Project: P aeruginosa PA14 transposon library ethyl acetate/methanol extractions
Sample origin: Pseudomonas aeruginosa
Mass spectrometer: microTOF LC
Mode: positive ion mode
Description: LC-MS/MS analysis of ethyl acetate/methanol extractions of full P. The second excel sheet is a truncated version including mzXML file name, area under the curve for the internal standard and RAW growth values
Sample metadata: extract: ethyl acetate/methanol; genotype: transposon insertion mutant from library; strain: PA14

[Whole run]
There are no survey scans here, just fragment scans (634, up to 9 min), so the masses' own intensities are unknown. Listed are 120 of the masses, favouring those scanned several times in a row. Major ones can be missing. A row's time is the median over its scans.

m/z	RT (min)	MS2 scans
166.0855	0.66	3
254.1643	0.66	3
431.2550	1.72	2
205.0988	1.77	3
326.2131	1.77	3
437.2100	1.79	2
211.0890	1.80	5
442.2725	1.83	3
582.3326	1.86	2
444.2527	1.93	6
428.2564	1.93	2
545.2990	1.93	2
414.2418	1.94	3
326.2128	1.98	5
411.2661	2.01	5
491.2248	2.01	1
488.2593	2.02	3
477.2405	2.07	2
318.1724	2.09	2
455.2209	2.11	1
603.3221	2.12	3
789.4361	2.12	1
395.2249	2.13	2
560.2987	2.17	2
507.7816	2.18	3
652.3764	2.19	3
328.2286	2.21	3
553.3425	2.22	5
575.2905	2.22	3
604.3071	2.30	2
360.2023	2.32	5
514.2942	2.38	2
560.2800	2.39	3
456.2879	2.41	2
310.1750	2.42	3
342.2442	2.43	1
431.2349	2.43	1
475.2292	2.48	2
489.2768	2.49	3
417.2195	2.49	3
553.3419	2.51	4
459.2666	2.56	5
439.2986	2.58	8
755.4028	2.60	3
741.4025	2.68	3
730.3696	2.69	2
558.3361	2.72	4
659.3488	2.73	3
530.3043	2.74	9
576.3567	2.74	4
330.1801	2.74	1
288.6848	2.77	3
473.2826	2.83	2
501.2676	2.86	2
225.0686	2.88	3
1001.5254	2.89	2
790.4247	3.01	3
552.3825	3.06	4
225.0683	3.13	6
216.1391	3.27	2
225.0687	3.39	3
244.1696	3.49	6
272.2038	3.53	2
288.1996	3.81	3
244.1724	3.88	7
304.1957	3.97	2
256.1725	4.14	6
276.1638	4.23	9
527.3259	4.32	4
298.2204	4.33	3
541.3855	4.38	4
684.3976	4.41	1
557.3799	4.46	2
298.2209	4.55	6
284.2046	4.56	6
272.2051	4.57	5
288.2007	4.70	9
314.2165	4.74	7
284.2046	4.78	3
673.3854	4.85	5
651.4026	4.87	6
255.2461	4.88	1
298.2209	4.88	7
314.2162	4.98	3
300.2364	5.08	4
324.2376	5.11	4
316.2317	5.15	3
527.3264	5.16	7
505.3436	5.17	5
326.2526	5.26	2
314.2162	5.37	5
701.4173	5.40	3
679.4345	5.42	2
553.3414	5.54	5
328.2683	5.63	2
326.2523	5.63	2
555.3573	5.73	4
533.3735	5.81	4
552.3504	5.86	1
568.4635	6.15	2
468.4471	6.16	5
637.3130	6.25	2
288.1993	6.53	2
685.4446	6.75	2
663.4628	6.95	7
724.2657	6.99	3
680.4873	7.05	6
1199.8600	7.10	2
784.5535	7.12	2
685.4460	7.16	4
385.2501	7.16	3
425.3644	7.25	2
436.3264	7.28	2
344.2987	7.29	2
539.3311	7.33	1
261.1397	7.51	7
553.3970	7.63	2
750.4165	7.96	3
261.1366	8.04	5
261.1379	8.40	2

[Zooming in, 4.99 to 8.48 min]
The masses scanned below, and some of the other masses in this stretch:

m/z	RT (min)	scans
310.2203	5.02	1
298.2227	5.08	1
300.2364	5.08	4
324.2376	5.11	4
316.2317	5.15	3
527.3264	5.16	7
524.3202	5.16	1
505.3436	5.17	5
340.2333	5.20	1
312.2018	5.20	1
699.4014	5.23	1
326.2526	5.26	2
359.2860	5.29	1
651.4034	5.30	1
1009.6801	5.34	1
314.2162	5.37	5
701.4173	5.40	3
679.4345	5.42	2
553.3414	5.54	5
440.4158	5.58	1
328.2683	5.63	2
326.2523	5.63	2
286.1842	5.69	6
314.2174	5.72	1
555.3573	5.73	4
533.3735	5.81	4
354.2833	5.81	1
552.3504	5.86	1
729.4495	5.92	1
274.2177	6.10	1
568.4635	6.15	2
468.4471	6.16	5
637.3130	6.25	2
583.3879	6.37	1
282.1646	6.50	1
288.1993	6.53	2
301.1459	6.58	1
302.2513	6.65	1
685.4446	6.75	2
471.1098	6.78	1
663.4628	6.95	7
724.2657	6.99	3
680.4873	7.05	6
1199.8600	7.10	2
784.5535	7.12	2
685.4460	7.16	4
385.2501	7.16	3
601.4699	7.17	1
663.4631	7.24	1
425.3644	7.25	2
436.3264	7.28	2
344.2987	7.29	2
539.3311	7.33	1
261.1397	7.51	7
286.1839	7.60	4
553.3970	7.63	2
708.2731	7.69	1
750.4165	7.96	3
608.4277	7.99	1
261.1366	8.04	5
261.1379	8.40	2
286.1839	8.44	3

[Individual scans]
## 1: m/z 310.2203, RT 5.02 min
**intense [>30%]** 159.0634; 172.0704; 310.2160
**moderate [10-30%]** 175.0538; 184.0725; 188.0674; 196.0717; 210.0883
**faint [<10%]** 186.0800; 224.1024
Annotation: Tentative composition C21H28NO+. A better scan would help confirm this. Much of the strong signal is not assigned to this ion.

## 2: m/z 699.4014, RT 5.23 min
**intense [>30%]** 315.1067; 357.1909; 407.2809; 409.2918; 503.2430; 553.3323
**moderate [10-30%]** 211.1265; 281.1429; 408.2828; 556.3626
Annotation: C34H60NaO13+; most likely C34H60O13 as [M+Na]+. No structure assigned. A better scan would help confirm this.
Fragment ions:
553.3323 C28H50NaO9+

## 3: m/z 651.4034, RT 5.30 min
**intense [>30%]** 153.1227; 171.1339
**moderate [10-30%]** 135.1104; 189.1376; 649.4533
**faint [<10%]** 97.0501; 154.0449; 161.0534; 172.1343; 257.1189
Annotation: Tentative composition C32H59O13+. A better scan would help confirm this. Much of the strong signal is not assigned to this ion.

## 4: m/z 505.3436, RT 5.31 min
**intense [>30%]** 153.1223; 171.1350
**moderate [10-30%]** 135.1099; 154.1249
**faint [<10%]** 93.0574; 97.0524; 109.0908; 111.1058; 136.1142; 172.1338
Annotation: Tentative composition C26H49O9+. A better scan would help confirm this. Much of the strong signal is not assigned to this ion.

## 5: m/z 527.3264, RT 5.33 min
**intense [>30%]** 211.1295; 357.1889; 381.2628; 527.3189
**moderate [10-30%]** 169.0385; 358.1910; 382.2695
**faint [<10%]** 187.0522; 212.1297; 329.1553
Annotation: [M+Na]+ of C26H48O9; probably Rha-C10-C10, CCCCCCCC(CC(=O)O)OC(=O)CC(CCCCCCC)OC1OC(C)C(O)C(O)C1O or a near isomer.
Fragment ions:
527.3189 precursor
329.1553 C14H26NaO7+
211.1295 C10H20NaO3+

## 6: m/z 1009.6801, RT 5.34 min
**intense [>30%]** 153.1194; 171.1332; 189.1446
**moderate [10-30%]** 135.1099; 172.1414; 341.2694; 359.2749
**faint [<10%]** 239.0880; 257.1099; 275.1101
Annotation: Tentative composition C52H97O18+. Another ion of the same compound would help confirm this. Much of the strong signal is not assigned to this ion.

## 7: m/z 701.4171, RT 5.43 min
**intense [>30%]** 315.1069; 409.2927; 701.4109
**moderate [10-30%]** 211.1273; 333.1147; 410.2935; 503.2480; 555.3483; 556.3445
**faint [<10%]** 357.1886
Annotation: Tentatively CCCCCCCCCC(CC(=O)O)OC(=O)CC(CCCCCCC)OC1OC(C)C(O)C(O)C1OC1OC(C)C(O)C(O)C1O or a related isomer (C34H62O13, [M+Na]+).
Ranked candidates for C34H62O13 [M+Na]+:
38% CCCCCCCCCC(CC(=O)O)OC(=O)CC(CCCCCCC)OC1OC(C)C(O)C(O)C1OC1OC(C)C(O)C(O)C1O
62% not listed
Fragment ions:
701.4109 precursor
555.3483 C28H52NaO9+

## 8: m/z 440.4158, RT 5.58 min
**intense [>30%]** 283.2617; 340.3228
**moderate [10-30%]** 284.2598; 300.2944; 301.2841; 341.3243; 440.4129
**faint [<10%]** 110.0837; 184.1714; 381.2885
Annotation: C27H54NO3+; most likely C27H53NO3 as [M+H]+. No structure assigned.
Ranked candidates for C27H53NO3 [M+H]+:
22% CCCCCCCCCCCCCCCC(=O)OCCN1C(C)(C)CC(O)CC1(C)C (in silico)
78% not listed
Fragment ions:
440.4129 precursor
340.3228 C21H42NO2+
284.2598 C17H34NO2+
283.2617 C18H35O2+
184.1714 C11H22NO+

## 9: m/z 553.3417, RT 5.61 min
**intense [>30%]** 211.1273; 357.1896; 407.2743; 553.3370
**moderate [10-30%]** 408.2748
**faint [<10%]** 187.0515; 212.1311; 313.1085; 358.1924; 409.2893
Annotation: C28H50NaO9+; most likely C28H50O9 as [M+Na]+. No structure assigned.
Ranked candidates for C28H50O9 [M+Na]+:
12% CCCCCCC=CCC(CC(=O)OC(CCCCCCC)CC(=O)O)OC1OC(C)C(O)C(O)C1O
11% CCCCCCCC=CC(CC(=O)O)OC(=O)CC(CCCCCCC)OC1OC(C)C(O)C(O)C1O (in silico)
77% not listed
Fragment ions:
553.3370 precursor
409.2893 C22H42NaO5+
407.2743 C22H40NaO5+

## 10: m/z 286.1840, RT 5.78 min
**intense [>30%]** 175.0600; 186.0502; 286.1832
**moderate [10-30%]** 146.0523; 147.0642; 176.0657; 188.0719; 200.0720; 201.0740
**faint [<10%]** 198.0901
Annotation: Probably not a sample metabolite as such: calcium adduct ion, CaC15H29NNa+.

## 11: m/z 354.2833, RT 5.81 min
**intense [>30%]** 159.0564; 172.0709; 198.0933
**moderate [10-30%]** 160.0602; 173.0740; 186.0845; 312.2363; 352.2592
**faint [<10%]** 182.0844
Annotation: Tentative composition C24H36NO+. A better scan would help confirm this.

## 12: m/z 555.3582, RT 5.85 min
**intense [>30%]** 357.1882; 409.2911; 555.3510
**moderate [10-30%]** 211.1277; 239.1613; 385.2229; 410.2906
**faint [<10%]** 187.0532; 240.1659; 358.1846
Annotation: Tentatively CCCCCCCCCC(CC(=O)O)OC(=O)CC(CCCCCCC)OC1OC(C)C(O)C(O)C1O or a related isomer (C28H52O9, [M+Na]+).
Ranked candidates for C28H52O9 [M+Na]+:
41% CCCCCCCCCC(CC(=O)O)OC(=O)CC(CCCCCCC)OC1OC(C)C(O)C(O)C1O
14% CCCCCCCCCC(CC(=O)OC(CCCCCCC)CC(=O)O)OC1OC(C)C(O)C(O)C1O
45% not listed
Fragment ions:
555.3510 precursor
409.2911 C22H42NaO5+

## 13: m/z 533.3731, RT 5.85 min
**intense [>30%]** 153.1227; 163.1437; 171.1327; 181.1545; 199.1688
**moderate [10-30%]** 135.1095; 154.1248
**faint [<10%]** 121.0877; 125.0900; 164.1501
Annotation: Appears at about the same time as scan 12, and the two masses fit one molecule, C28H52O9, as [M+Na]+ there and [M+H]+ here. That would make the ion C28H53O9+.

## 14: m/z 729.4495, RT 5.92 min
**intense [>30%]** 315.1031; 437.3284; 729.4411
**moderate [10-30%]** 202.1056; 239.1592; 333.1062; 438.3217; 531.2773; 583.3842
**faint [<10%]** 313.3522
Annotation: C36H66NaO13+; most likely C36H66O13 as [M+Na]+. No structure assigned. A better scan would help confirm this.
Ranked candidates for C36H66O13 [M+Na]+:
14% CCCCCCCCCCCC(CC(=O)OC(CCCCCCC)CC(=O)O)OC1OC(C)C(O)C(O)C1OC1OC(C)C(O)C(O)C1O (in silico)
86% not listed
Fragment ions:
729.4411 precursor
239.1592 C12H24NaO3+

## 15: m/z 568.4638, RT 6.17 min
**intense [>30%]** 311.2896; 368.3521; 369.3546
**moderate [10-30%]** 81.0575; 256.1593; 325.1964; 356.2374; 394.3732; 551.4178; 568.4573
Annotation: Tentative composition C33H62NO6+. A better scan would help confirm this.

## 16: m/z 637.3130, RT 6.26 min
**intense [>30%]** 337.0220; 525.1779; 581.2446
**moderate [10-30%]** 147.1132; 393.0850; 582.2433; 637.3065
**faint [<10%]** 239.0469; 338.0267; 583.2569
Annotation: Tentative composition C33H51O8P2+.
Ranked candidates for C33H50O8P2 [M+H]+:
47% CC(C)(C)c1ccc(OP2(=O)OCC3(CO2)COP(=O)(Oc2ccc(C(C)(C)C)cc2C(C)(C)C)OC3)c(C(C)(C)C)c1
53% not listed
Fragment ions:
637.3065 precursor
583.2569 C29H45O8P2+
581.2446 C29H43O8P2+
525.1779 C25H35O8P2+
393.0850 C15H23O8P2+

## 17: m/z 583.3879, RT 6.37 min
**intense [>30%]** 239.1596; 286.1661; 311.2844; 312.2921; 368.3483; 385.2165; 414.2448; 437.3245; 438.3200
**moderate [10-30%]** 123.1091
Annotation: C30H56NaO9+; most likely C30H56O9 as [M+Na]+. No structure assigned. A better scan would help confirm this.
Ranked candidates for C30H56O9 [M+Na]+:
40% CCCCCCCCCC(CC(=O)O)OC(=O)CC(CCCCCCCCC)OC1OC(C)C(O)C(O)C1O
60% not listed
Fragment ions:
437.3245 C24H46NaO5+
385.2165 C18H34NaO7+
239.1596 C12H24NaO3+

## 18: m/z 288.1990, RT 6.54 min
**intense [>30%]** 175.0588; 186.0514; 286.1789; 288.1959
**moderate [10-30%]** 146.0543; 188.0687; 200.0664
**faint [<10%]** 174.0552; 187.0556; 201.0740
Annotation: Tentative composition C18H26NO2+. A better scan would help confirm this.

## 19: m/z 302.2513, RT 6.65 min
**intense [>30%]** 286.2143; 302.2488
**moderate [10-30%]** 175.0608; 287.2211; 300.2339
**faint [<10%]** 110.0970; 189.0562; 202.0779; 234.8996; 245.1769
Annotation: Tentative composition C20H32NO+. A better scan would help confirm this.
Fragment ions:
302.2488 precursor
286.2143 C19H28NO+
110.0970 C7H12N+

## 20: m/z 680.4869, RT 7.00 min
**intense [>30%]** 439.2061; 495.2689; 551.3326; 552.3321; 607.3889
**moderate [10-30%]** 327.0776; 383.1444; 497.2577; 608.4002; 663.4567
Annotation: Likely Tris(2,4-di-tert-butylphenyl)phosphate, CC(C)(C)c1ccc(OP(=O)(Oc2ccc(C(C)(C)C)cc2C(C)(C)C)Oc2ccc(C(C)(C)C)cc2C(C)(C)C)c(C(C)(C)C)c1 (C42H63O4P, [M+NH4]+).
Ranked candidates for C42H63O4P [M+NH4]+:
82% Tris(2,4-di-tert-butylphenyl)phosphate, CC(C)(C)c1ccc(OP(=O)(Oc2ccc(C(C)(C)C)cc2C(C)(C)C)Oc2ccc(C(C)(C)C)cc2C(C)(C)C)c(C(C)(C)C)c1
18% not listed
Fragment ions:
663.4567 C42H64O4P+
607.3889 C38H56O4P+
551.3326 C34H48O4P+
495.2689 C30H40O4P+
439.2061 C26H32O4P+
383.1444 C22H24O4P+

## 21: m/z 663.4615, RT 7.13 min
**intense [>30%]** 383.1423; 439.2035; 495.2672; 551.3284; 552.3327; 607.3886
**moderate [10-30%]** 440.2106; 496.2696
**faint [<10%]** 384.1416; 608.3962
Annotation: Likely Tris(2,4-di-tert-butylphenyl)phosphate, CC(C)(C)c1ccc(OP(=O)(Oc2ccc(C(C)(C)C)cc2C(C)(C)C)Oc2ccc(C(C)(C)C)cc2C(C)(C)C)c(C(C)(C)C)c1 (C42H63O4P, [M+H]+).
Ranked candidates for C42H63O4P [M+H]+:
83% Tris(2,4-di-tert-butylphenyl)phosphate, CC(C)(C)c1ccc(OP(=O)(Oc2ccc(C(C)(C)C)cc2C(C)(C)C)Oc2ccc(C(C)(C)C)cc2C(C)(C)C)c(C(C)(C)C)c1
17% not listed
Fragment ions:
607.3886 C38H56O4P+
551.3284 C34H48O4P+
495.2672 C30H40O4P+
439.2035 C26H32O4P+
383.1423 C22H24O4P+

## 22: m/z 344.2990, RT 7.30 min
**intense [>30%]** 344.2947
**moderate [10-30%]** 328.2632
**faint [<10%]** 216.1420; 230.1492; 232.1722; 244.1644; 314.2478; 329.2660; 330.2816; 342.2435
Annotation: Tentative composition C23H38NO+. A better scan would help confirm this.
Fragment ions:
344.2947 precursor
330.2816 C22H36NO+
328.2632 C22H34NO+
314.2478 C21H32NO+
232.1722 C15H22NO+

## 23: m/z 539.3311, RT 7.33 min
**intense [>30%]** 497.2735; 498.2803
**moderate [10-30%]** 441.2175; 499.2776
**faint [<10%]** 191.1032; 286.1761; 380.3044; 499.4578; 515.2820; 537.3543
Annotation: Tentative composition C31H49NaO4P+. Another ion of the same compound would help confirm this.
Fragment ions:
497.2735 C28H43NaO4P+
441.2175 C24H35NaO4P+

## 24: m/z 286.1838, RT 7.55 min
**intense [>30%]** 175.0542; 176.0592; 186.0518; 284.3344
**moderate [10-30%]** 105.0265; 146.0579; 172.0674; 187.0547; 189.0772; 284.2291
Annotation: Tentative composition C18H24NO2+. A better scan would help confirm this.

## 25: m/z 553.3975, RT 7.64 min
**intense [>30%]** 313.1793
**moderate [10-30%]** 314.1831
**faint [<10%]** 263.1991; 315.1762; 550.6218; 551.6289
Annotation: C30H58NaO5S+; most likely C30H58O5S as [M+Na]+. No structure assigned.
Ranked candidates for C30H58O5S [M+Na]+:
37% Didodecyl 3,3'-sulphinylbispropionate, CCCCCCCCCCCCOC(=O)CC[S+]([O-])CCC(=O)OCCCCCCCCCCCC
63% not listed
Fragment ions:
313.1793 C15H30NaO3S+

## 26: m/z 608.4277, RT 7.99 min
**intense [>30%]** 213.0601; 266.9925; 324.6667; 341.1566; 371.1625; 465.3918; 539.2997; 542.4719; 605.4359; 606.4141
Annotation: Tentative composition C36H60NNaO3P+. Another ion of the same compound would help confirm this.

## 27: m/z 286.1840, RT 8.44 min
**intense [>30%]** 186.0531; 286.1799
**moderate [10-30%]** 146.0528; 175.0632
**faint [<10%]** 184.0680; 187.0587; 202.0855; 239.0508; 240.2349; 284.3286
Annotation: C18H24NO2+; most likely C18H23NO2 as [M+H]+. No structure assigned. A better scan would help confirm this.
Ranked candidates for C18H23NO2 [M+H]+:
23% 1-hydroxy-2-(non-1-en-1-yl)quinolin-4-one, CCCCCCCC=Cc1cc(=O)c2ccccc2n1O
7% CCCCCCCC=Cc1[nH]c2ccccc2c(=O)c1O (in silico)
70% not listed
Fragment ions:
286.1799 precursor
202.0855 C12H12NO2+
186.0531 C11H8NO2+

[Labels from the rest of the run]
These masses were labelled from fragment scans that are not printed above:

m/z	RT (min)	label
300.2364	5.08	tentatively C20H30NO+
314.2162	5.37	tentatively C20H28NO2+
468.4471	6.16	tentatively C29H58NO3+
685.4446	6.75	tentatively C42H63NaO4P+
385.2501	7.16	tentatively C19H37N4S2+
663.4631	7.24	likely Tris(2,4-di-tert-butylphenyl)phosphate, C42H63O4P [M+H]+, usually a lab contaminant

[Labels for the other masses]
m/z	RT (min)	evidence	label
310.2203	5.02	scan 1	tentatively C21H28NO+ (the spectrum may be mixed)
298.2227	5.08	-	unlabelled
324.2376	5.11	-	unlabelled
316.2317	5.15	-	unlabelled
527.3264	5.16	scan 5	likely Rha-C10-C10 or an isomer, C26H48O9 [M+Na]+
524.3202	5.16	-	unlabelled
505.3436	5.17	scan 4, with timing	probably [M+H]+ of the molecule that gives 527.3264 (likely Rha-C10-C10 or an isomer)
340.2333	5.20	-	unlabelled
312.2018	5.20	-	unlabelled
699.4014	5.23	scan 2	probably C34H60O13 [M+Na]+
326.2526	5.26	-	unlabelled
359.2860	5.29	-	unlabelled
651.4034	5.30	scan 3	tentatively C32H59O13+ (the spectrum may be mixed)
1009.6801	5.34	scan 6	tentatively C52H97O18+ (the spectrum may be mixed)
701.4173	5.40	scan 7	tentatively CCCCCCCCCC(CC(=O)O)OC(=O)CC(CCCCCCC)OC1OC(C)C(O)C(O)C1OC1OC(C)C(O)C(O)C1O or an isomer, C34H62O13 [M+Na]+
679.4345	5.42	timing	probably [M+H]+ of the molecule that gives 701.4173 (C34H62O13)
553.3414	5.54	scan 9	probably C28H50O9 [M+Na]+
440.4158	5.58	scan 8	probably C27H53NO3 [M+H]+
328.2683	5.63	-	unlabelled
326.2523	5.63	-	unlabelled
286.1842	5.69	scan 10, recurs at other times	probably a calcium adduct ion (perhaps background, or a peak's tail)
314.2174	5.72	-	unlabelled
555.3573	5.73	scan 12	tentatively CCCCCCCCCC(CC(=O)O)OC(=O)CC(CCCCCCC)OC1OC(C)C(O)C(O)C1O or an isomer, C28H52O9 [M+Na]+
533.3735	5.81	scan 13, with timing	probably [M+H]+ of the molecule that gives 555.3573 (C28H52O9)
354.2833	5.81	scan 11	tentatively C24H36NO+
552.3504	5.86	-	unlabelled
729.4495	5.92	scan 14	probably C36H66O13 [M+Na]+
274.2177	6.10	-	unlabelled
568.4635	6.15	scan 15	tentatively C33H62NO6+
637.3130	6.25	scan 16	tentatively C33H51O8P2+
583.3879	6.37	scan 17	probably C30H56O9 [M+Na]+
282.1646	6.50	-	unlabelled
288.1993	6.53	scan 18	tentatively C18H26NO2+
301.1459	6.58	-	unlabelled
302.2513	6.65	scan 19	tentatively C20H32NO+
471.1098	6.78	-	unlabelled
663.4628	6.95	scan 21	likely Tris(2,4-di-tert-butylphenyl)phosphate, C42H63O4P [M+H]+, usually a lab contaminant
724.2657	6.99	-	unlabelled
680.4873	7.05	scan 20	likely Tris(2,4-di-tert-butylphenyl)phosphate, C42H63O4P [M+NH4]+, usually a lab contaminant
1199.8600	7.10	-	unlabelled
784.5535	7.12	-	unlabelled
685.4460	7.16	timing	probably [M+Na]+ of the molecule that gives 663.4631 (likely Tris(2,4-di-tert-butylphenyl)phosphate), usually a lab contaminant
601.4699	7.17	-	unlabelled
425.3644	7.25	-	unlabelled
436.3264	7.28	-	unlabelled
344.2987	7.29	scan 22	tentatively C23H38NO+
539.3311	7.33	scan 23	tentatively C31H49NaO4P+
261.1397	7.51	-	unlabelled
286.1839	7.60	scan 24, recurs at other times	tentatively C18H24NO2+ (perhaps background, or a peak's tail)
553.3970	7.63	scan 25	probably C30H58O5S [M+Na]+
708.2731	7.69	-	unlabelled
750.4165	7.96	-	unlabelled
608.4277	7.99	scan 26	tentatively C36H60NNaO3P+
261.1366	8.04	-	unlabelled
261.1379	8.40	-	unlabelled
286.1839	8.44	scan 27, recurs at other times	probably C18H23NO2 [M+H]+ (perhaps background, or a peak's tail)

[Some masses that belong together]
- At 5.16 min, 2 masses probably come from one molecule, likely Rha-C10-C10 or an isomer (C26H48O9): 527.3264 [M+Na]+ and 505.3436 [M+H]+.
- At 5.40 min, 2 masses probably come from one molecule, tentatively CCCCCCCCCC(CC(=O)O)OC(=O)CC(CCCCCCC)OC1OC(C)C(O)C(O)C1OC1OC(C)C(O)C(O)C1O or an isomer (C34H62O13): 701.4173 [M+Na]+ and 679.4345 [M+H]+.
- At 5.73 min, 2 masses probably come from one molecule, tentatively CCCCCCCCCC(CC(=O)O)OC(=O)CC(CCCCCCC)OC1OC(C)C(O)C(O)C1O or an isomer (C28H52O9): 555.3573 [M+Na]+ and 533.3735 [M+H]+.
- At 7.24 min, 2 masses probably come from one molecule, likely Tris(2,4-di-tert-butylphenyl)phosphate (C42H63O4P), usually a lab contaminant: 663.4631 [M+H]+ and 685.4460 [M+Na]+.